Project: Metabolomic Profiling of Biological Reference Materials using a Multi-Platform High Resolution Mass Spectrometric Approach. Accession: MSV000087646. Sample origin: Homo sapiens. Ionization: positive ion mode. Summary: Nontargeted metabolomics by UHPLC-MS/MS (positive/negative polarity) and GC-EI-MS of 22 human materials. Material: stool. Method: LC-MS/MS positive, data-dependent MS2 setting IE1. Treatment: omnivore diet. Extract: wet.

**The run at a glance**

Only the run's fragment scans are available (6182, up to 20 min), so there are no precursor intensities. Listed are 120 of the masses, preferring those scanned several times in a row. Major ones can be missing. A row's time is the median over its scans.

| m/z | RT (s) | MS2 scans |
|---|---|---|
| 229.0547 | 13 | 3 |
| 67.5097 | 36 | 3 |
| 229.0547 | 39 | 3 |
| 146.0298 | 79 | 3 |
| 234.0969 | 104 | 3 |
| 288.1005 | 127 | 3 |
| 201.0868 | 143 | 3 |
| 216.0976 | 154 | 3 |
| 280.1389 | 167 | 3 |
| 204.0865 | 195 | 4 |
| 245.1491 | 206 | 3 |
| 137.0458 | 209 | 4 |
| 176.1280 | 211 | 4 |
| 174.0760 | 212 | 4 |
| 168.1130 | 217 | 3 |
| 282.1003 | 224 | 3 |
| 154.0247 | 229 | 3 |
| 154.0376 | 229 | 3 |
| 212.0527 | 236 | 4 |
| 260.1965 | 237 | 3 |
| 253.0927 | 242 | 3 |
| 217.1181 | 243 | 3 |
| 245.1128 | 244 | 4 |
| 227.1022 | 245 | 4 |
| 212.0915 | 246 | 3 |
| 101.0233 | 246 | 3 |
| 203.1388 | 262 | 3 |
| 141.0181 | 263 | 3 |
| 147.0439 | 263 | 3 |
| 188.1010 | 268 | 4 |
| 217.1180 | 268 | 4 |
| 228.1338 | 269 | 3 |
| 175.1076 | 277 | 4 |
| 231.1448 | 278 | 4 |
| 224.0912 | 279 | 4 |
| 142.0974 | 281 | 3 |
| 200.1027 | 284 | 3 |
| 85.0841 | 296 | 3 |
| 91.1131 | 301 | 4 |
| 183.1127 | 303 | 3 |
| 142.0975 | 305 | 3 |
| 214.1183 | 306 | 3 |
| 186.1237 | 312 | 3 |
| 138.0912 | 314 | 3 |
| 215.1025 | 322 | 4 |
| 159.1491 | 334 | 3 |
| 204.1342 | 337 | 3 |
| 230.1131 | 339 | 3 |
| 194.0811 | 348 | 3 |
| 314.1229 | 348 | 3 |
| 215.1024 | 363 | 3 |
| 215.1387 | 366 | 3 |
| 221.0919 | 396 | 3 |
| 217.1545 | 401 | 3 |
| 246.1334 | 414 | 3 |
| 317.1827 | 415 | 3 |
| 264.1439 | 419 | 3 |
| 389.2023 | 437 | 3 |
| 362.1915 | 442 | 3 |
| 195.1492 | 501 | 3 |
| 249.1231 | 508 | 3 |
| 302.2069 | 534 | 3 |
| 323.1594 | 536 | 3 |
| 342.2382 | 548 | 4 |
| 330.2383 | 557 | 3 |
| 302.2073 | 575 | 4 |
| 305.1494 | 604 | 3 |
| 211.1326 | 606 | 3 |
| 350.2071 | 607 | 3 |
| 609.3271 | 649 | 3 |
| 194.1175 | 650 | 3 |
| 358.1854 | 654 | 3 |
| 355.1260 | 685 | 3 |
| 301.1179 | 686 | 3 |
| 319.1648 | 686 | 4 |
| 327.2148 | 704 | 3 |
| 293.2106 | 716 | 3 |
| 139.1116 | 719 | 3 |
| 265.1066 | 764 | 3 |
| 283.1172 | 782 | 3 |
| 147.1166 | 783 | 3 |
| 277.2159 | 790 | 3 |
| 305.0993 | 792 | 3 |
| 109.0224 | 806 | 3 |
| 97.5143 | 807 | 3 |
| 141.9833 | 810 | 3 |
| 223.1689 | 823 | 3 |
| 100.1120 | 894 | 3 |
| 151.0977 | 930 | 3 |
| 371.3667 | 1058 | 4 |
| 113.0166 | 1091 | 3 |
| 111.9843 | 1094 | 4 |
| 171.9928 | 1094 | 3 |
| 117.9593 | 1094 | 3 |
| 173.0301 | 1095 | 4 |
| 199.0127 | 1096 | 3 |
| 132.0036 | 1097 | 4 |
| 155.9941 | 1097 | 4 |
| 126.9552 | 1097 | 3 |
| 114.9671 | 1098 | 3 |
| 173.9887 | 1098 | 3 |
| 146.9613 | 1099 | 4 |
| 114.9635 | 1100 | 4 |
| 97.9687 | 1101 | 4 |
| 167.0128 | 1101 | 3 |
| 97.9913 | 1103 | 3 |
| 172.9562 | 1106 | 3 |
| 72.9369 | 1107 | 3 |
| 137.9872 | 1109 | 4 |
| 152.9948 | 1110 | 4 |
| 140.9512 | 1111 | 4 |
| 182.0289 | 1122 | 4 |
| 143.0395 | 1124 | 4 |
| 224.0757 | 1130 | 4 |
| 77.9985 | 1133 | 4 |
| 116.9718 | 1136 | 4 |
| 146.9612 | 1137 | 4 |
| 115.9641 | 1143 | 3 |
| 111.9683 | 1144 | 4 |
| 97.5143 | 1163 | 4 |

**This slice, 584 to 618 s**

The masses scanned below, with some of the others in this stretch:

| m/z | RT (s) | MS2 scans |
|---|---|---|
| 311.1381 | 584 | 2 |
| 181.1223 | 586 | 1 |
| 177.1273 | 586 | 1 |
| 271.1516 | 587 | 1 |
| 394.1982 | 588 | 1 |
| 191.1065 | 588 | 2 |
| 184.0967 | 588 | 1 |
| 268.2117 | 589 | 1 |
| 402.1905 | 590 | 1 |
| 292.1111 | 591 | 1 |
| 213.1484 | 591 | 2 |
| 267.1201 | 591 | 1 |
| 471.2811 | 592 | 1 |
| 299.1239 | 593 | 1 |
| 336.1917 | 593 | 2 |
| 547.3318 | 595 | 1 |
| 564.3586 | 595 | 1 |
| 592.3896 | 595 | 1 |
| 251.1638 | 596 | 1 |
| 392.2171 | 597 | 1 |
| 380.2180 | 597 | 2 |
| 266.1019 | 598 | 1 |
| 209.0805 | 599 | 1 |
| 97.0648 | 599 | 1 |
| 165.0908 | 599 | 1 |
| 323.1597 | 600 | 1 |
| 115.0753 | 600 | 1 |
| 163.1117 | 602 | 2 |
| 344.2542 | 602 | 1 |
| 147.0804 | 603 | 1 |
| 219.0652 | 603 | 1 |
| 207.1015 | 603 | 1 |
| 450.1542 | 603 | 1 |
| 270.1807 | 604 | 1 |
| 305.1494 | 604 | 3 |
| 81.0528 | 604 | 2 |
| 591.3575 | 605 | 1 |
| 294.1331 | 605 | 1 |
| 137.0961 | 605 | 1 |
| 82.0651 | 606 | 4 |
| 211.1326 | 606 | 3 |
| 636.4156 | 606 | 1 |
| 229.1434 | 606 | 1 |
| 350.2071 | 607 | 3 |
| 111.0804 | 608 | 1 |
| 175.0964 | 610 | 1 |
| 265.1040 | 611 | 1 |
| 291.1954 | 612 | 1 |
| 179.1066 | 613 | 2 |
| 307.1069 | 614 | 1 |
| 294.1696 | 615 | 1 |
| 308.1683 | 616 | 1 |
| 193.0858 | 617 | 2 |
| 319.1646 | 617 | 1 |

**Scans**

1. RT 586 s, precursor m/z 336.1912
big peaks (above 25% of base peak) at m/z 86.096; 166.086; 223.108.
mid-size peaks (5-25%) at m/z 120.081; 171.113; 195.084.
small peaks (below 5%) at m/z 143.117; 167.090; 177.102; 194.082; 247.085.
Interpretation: [M+H]+ of C17H25N3O4; a weak lead is Ile-Gly-Phe, CCC(C)C(N)C(=O)NCC(=O)NC(Cc1ccccc1)C(=O)O or something close to it. Class: Polypeptides.
Peaks: 86.096 C5H12N+ | 120.081 C8H10N+ | 143.117 C7H15N2O+ (loss of C10H11NO3) | 166.086 C9H12NO2+ (loss of C8H14N2O2) | 171.113 C8H15N2O2+ (loss of C9H11NO2) | 177.102 C10H13N2O+ (loss of C7H13NO3) | 194.082 C10H12NO3+ (loss of C7H14N2O) | 223.108 C11H15N2O3+ (loss of C6H11NO)

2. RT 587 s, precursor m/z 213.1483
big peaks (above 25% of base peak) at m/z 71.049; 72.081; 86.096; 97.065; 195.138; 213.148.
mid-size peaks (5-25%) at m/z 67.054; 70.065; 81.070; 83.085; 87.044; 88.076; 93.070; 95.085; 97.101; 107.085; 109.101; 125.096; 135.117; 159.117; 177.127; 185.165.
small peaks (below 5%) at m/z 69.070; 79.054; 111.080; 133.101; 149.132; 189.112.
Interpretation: Mass differences fit H2O to 195.138, 2 H2O to 177.127, 3 H2O to 159.117. Small ions: 149.132 C11H17+, 135.117 C10H15+, 125.096 C8H13O+, 111.080 C7H11O+, 109.101 C8H13+, 107.085 C8H11+, 97.101 C7H13+, 97.065 C6H9O+, 95.085 C7H11+, 93.070 C7H9+, 87.044 C4H7O2+, 83.085 C6H11+, 81.070 C6H9+, 79.054 C6H7+, 71.049 C4H7O+, 69.070 C5H9+, 67.054 C5H7+.

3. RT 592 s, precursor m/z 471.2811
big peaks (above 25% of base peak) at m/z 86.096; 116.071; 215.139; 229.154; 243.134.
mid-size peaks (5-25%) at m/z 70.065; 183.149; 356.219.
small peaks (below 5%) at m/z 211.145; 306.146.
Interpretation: Ion C22H39N4O7+, likely [M+H]+ of C22H38N4O7; structure open.
Peaks: 70.065 C4H8N+ | 86.096 C5H12N+ | 116.071 C5H10NO2+ | 183.149 C10H19N2O+ | 211.145 C11H19N2O2+ | 215.139 C10H19N2O3+ | 229.154 C11H21N2O3+ | 243.134 C11H19N2O4+ | 356.219 C17H30N3O5+ (loss of C5H9NO2)

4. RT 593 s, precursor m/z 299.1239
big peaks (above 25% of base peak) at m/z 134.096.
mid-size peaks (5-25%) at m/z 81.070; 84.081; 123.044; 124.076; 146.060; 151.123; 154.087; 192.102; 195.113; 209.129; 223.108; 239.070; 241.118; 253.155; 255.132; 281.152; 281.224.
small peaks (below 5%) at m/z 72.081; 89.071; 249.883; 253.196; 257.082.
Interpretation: Small ions: 154.087 C8H12NO2+, 151.123 C9H15N2+, 134.096 C9H12N+, 124.076 C7H10NO+, 123.044 C7H7O2+, 84.081 C5H10N+, 81.070 C6H9+. Often a marker: 84.081 (lysine or pipecolate immonium); isomers are possible. Ranked ion formulas (unconfirmed): C13H19N2O6+ 0.22.

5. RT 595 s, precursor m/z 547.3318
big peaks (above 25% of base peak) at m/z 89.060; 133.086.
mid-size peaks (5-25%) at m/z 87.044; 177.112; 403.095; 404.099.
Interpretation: The ion is C24H51O13+. Class: Organooxygen compounds.
Peaks: 87.044 C4H7O2+ | 89.060 C4H9O2+ | 133.086 C6H13O3+ | 177.112 C8H17O4+

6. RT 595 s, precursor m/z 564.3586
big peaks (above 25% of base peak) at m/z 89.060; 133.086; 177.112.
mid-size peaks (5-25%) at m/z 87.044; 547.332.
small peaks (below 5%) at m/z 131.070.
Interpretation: Neutral formula C24H50O13 ([M+NH4]+); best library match dodecaethylene glycol, SMILES OCCOCCOCCOCCOCCOCCOCCOCCOCCOCCOCCOCCO. (Organooxygen compounds).
Peaks: 87.044 C4H7O2+ | 89.060 C4H9O2+ (*CCOCCO) | 131.070 C6H11O3+ | 133.086 C6H13O3+ (*CCOCCOCCO) | 177.112 C8H17O4+ (*CCOCCOCCOCCO) | 547.332 C24H51O13+ (loss of NH3)

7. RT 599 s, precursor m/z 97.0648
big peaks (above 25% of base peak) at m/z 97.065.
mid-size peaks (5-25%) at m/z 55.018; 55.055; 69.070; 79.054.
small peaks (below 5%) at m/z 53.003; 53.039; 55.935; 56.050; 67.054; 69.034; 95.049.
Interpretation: The ion is C6H9O+.
Peaks: 53.003 C3HO+ (loss of C3H8) | 53.039 C4H5+ (loss of C2H4O) | 55.018 C3H3O+ (loss of C3H6) | 55.055 C4H7+ (loss of C2H2O) | 67.054 C5H7+ (loss of CH2O) | 69.034 C4H5O+ (loss of C2H4) | 69.070 C5H9+ (loss of CO) | 79.054 C6H7+ (loss of H2O) | 97.065 C6H9O+ precursor

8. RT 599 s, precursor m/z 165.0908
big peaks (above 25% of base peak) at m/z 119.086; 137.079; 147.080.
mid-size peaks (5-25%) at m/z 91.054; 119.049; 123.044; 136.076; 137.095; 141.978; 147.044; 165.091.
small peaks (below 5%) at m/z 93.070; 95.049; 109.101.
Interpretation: The ion is C10H13O2+. May be an in-source fragment.
Peaks: 91.054 C7H7+ (loss of C3H6O2) | 93.070 C7H9+ (loss of C3H4O2) | 95.049 C6H7O+ (loss of C4H6O) | 109.101 C8H13+ (loss of C2O2) | 119.049 C8H7O+ (loss of C2H6O) | 119.086 C9H11+ (loss of CH2O2) | 123.044 C7H7O2+ (loss of C3H6) | 137.095 C9H13O+ (loss of CO) | 147.080 C10H11O+ (loss of H2O) | 165.091 C10H13O2+ precursor

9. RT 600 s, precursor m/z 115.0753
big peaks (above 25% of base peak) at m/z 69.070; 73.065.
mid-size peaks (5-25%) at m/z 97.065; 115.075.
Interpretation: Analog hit: Mevalolactone | CC1(O)CCOC(=O)C1 | [M+H]+ | delta -15.9949 | -O. So [M+H]+ of C6H10O2. Probably one oxygen fewer (a deoxy form); the site is not known. The formula is firmer than the structure.
Peaks: 69.070 C5H9+ (loss of CH2O2) | 73.065 C4H9O+ (loss of C2H2O) | 97.065 C6H9O+ (loss of H2O) | 115.075 C6H11O2+ precursor

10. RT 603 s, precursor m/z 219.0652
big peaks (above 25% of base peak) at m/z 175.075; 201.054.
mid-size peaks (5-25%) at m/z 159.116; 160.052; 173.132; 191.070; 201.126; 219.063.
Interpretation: Ion C12H11O4+, likely [M+H]+ of C12H10O4; structure open. Class: Naphthalenes.
Peaks: 160.052 C10H8O2+• | 175.075 C11H11O2+ (loss of CO2) | 191.070 C11H11O3+ (loss of CO) | 201.054 C12H9O3+ (loss of H2O) | 219.063 C12H11O4+ precursor
Possible structures for C12H10O4 [M+H]+ (probability): 0.09 COc1cc(C(=O)O)cc2cccc(O)c12 | 0.03 6-hydroxy-4-methoxynaphthalene-2-carboxylic acid, COc1cc(C(=O)O)cc2ccc(O)cc12 | 0.88 something else

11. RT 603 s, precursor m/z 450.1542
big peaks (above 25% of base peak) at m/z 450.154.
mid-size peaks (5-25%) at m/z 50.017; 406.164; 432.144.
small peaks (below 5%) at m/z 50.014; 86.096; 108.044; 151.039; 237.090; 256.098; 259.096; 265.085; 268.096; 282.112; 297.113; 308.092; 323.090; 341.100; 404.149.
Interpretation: Ion C25H24NO7+, likely [M+H]+ of C25H23NO7; structure open.
Peaks: 86.096 C5H12N+ | 108.044 C6H6NO+ | 151.039 C8H7O3+ | 237.090 C16H13O2+ | 256.098 C15H14NO3+ (loss of C10H10O4) | 259.096 C15H15O4+ (loss of C10H9NO3) | 265.085 C17H13O3+ (loss of C8H11NO4) | 268.096 C16H14NO3+ (loss of C9H10O4) | 282.112 C17H16NO3+ (loss of C8H8O4) | 297.113 C18H17O4+ (loss of C7H7NO3) | 308.092 C18H14NO4+ (loss of C7H10O3) | 323.090 C19H15O5+ (loss of C6H9NO2) | 404.149 C24H22NO5+ (loss of CH2O2) | 406.164 C24H24NO5+ (loss of CO2) | 432.144 C25H22NO6+ (loss of H2O) | 450.154 C25H24NO7+ precursor

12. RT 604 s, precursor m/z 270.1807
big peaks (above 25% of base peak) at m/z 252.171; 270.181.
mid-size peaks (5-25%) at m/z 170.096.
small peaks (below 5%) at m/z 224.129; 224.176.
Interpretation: Ion C13H24N3O3+, likely [M+H]+ of C13H23N3O3; structure open.
Peaks: 170.096 C12H12N+ | 224.129 C12H18NO3+ (loss of CH6N2) | 224.176 C12H22N3O+ (loss of CH2O2) | 252.171 C13H22N3O2+ (loss of H2O) | 270.181 C13H24N3O3+ precursor

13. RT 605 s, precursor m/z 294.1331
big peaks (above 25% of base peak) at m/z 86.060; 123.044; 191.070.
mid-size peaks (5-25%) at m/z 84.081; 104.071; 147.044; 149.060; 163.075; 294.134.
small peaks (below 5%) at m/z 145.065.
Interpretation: The ion is C15H20NO5+.
Peaks: 84.081 C5H10N+ | 86.060 C4H8NO+ | 104.071 C4H10NO2+ (loss of C11H10O3) | 123.044 C7H7O2+ (loss of C8H13NO3) | 145.065 C10H9O+ (loss of C5H11NO4) | 147.044 C9H7O2+ (loss of C6H13NO3) | 149.060 C9H9O2+ (loss of C6H11NO3) | 163.075 C10H11O2+ (loss of C5H9NO3) | 191.070 C11H11O3+ (loss of C4H9NO2) | 294.134 C15H20NO5+ precursor

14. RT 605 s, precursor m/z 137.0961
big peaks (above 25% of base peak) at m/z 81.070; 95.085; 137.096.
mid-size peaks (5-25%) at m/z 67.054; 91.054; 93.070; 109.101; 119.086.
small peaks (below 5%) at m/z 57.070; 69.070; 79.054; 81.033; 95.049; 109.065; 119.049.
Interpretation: The ion is C9H13O+. May be an in-source fragment.
Peaks: 57.070 C4H9+ (loss of C5H4O) | 67.054 C5H7+ (loss of C4H6O) | 69.070 C5H9+ (loss of C4H4O) | 79.054 C6H7+ (loss of C3H6O) | 81.033 C5H5O+ (loss of C4H8) | 81.070 C6H9+ (loss of C3H4O) | 91.054 C7H7+ (loss of C2H6O) | 93.070 C7H9+ (loss of C2H4O) | 95.049 C6H7O+ (loss of C3H6) | 95.085 C7H11+ (loss of C2H2O) | 109.065 C7H9O+ (loss of C2H4) | 109.101 C8H13+ (loss of CO) | 119.086 C9H11+ (loss of H2O) | 137.096 C9H13O+ precursor

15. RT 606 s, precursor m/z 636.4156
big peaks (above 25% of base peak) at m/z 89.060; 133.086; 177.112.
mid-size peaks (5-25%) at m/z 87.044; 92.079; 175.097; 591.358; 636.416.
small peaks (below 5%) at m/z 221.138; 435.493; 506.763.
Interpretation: Ion C28H62NO14+, likely [M+NH4]+ of C28H58O14; structure open. Class: Organooxygen compounds.
Peaks: 87.044 C4H7O2+ | 89.060 C4H9O2+ | 133.086 C6H13O3+ | 175.097 C8H15O4+ | 177.112 C8H17O4+ | 221.138 C10H21O5+ | 591.358 C26H55O14+ (loss of C2H7N) | 636.416 C28H62NO14+ precursor
Possible structures for C28H58O14 [M+NH4]+ (probability): 0.19 CCOCCOCCOCCOCCOCCOCCOCCOCCOCCOCCOCCOCCOCCO | 0.13 OCCOCCOCCOCCOCCOCCOCCCCOCCOCCOCCOCCOCCOCCO (in silico) | 0.68 something else

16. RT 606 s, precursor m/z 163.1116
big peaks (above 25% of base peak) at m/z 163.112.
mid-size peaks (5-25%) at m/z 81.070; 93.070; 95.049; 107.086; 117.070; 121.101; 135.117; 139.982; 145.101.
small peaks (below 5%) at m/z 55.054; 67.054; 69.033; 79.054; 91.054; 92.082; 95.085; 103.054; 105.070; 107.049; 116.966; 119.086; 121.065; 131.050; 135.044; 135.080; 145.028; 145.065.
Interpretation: The ion is C11H15O+.
Peaks: 55.054 C4H7+ (loss of C7H8O) | 67.054 C5H7+ (loss of C6H8O) | 69.033 C4H5O+ (loss of C7H10) | 79.054 C6H7+ (loss of C5H8O) | 81.070 C6H9+ (loss of C5H6O) | 91.054 C7H7+ (loss of C4H8O) | 93.070 C7H9+ (loss of C4H6O) | 95.049 C6H7O+ (loss of C5H8) | 95.085 C7H11+ (loss of C4H4O) | 103.054 C8H7+ (loss of C3H8O) | 105.070 C8H9+ (loss of C3H6O) | 107.049 C7H7O+ (loss of C4H8) | 107.086 C8H11+ (loss of C3H4O) | 117.070 C9H9+ (loss of C2H6O) | 119.086 C9H11+ (loss of C2H4O) | 121.065 C8H9O+ (loss of C3H6) | 121.101 C9H13+ (loss of C2H2O) | 135.080 C9H11O+ (loss of C2H4) | 135.117 C10H15+ (loss of CO) | 145.101 C11H13+ (loss of H2O) | 163.112 C11H15O+ precursor

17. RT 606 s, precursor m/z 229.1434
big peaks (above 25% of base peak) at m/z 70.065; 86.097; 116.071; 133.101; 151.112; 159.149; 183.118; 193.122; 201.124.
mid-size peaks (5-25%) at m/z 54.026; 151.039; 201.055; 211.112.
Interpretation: Mass differences fit 2 H2O to 193.122. Small ions: 159.149 C8H19N2O+, 151.112 C10H15O+, 86.097 C5H12N+, 70.065 C4H8N+. Often a marker: 86.097 (leucine or isoleucine immonium), 70.065 (proline immonium); isomers are possible.

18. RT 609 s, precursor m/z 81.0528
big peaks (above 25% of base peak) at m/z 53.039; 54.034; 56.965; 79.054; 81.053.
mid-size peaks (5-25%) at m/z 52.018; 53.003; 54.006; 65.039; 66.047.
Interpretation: Unassigned.

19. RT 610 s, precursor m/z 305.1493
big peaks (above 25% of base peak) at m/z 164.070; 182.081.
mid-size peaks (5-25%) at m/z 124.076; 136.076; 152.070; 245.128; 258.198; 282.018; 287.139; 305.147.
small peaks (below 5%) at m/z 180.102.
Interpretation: The ion is C16H21N2O4+. Class: Pyridines and derivatives.
Peaks: 124.076 C7H10NO+ (loss of C9H11NO3) | 136.076 C8H10NO+ (loss of C8H11NO3) | 152.070 C8H10NO2+ (loss of C8H11NO2) | 164.070 C9H10NO2+ (loss of C7H11NO2) | 180.102 C10H14NO2+ (loss of C6H7NO2) | 182.081 C9H12NO3+ (loss of C7H9NO) | 245.128 C14H17N2O2+ (loss of C2H4O2) | 287.139 C16H19N2O3+ (loss of H2O) | 305.147 C16H21N2O4+ precursor

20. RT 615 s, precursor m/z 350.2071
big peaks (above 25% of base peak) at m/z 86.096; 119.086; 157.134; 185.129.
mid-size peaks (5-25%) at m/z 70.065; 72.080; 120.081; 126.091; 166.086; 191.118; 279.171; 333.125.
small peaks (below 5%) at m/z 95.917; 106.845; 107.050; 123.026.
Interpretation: [M+H]+ of C18H27N3O4; a weak lead is Ala-Ile-Phe, CCC(C)C(NC(=O)C(C)N)C(=O)NC(Cc1ccccc1)C(=O)O or something close to it.
Peaks: 70.065 C4H8N+ | 72.080 C4H10N+ | 86.096 C5H12N+ | 119.086 C9H11+ | 120.081 C8H10N+ | 126.091 C7H12NO+ | 157.134 C8H17N2O+ (loss of C10H11NO3) | 166.086 C9H12NO2+ (loss of C9H16N2O2) | 185.129 C9H17N2O2+ (loss of C9H11NO2) | 191.118 C11H15N2O+ (loss of C7H13NO3) | 279.171 C15H23N2O3+ (loss of C3H5NO)

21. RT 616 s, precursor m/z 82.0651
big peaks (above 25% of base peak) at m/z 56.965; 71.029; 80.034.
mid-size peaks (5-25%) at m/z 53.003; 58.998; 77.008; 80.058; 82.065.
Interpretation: The ion is C5H8N+. Another ion of the same compound would help confirm this. Much of the strong signal is not assigned to this ion.

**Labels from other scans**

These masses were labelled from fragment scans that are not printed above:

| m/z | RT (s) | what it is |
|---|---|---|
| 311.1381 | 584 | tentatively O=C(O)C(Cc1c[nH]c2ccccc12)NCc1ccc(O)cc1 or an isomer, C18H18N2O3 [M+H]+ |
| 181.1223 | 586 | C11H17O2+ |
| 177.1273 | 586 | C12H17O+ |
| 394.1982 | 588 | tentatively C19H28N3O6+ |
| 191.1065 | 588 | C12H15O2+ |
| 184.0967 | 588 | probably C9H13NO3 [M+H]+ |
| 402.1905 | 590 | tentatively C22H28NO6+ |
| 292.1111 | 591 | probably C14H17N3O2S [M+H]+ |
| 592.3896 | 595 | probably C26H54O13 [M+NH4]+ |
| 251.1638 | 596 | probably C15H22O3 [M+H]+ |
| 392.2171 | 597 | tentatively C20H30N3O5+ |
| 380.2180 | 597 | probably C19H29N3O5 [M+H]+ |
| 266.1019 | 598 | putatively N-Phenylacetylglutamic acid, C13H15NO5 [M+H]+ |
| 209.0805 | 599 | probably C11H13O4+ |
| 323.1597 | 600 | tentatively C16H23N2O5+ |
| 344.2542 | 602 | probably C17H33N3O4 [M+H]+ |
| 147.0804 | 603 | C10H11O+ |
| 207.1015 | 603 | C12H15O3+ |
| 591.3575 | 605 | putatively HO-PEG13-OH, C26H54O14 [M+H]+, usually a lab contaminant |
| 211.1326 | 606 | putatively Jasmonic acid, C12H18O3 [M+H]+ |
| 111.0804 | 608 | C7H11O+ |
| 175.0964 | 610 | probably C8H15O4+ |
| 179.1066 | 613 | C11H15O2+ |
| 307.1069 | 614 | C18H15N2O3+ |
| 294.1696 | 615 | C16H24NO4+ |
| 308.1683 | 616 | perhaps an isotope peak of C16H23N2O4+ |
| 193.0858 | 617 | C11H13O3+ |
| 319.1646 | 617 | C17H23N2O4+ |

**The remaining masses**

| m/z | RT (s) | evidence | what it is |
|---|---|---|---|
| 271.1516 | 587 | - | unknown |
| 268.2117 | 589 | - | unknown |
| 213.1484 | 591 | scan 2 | unknown |
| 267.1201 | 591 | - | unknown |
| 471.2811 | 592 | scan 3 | probably C22H38N4O7 [M+H]+ |
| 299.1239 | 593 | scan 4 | unknown |
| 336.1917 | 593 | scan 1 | tentatively Ile-Gly-Phe or an isomer, C17H25N3O4 [M+H]+ |
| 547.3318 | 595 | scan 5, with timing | probably [M+H]+ of the molecule that gives 564.3586 (putatively dodecaethylene glycol), usually a lab contaminant |
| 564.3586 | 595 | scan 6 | putatively dodecaethylene glycol, C24H50O13 [M+NH4]+, usually a lab contaminant |
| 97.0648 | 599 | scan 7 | C6H9O+ |
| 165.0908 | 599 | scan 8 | C10H13O2+ |
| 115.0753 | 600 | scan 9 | probably C6H10O2 [M+H]+ |
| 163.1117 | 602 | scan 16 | C11H15O+ |
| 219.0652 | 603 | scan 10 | probably C12H10O4 [M+H]+ |
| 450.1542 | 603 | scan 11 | probably C25H23NO7 [M+H]+ |
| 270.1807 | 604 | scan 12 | probably C13H23N3O3 [M+H]+ |
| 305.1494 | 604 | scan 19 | C16H21N2O4+ |
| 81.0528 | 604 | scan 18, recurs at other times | unknown (perhaps background, or a peak's tail) |
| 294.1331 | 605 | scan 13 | C15H20NO5+ |
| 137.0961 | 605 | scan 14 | C9H13O+ |
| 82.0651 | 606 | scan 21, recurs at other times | probably C5H8N+ (the spectrum may be mixed) (perhaps background, or a peak's tail) |
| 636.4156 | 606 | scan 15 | probably C28H58O14 [M+NH4]+ |
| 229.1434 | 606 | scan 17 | unknown |
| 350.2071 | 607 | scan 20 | tentatively Ala-Ile-Phe or an isomer, C18H27N3O4 [M+H]+ |
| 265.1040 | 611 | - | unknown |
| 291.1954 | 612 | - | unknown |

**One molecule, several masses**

- At 595 s, 2 masses probably come from one molecule, putatively dodecaethylene glycol (C24H50O13), usually a lab contaminant: 564.3586 [M+NH4]+ and 547.3318 [M+H]+.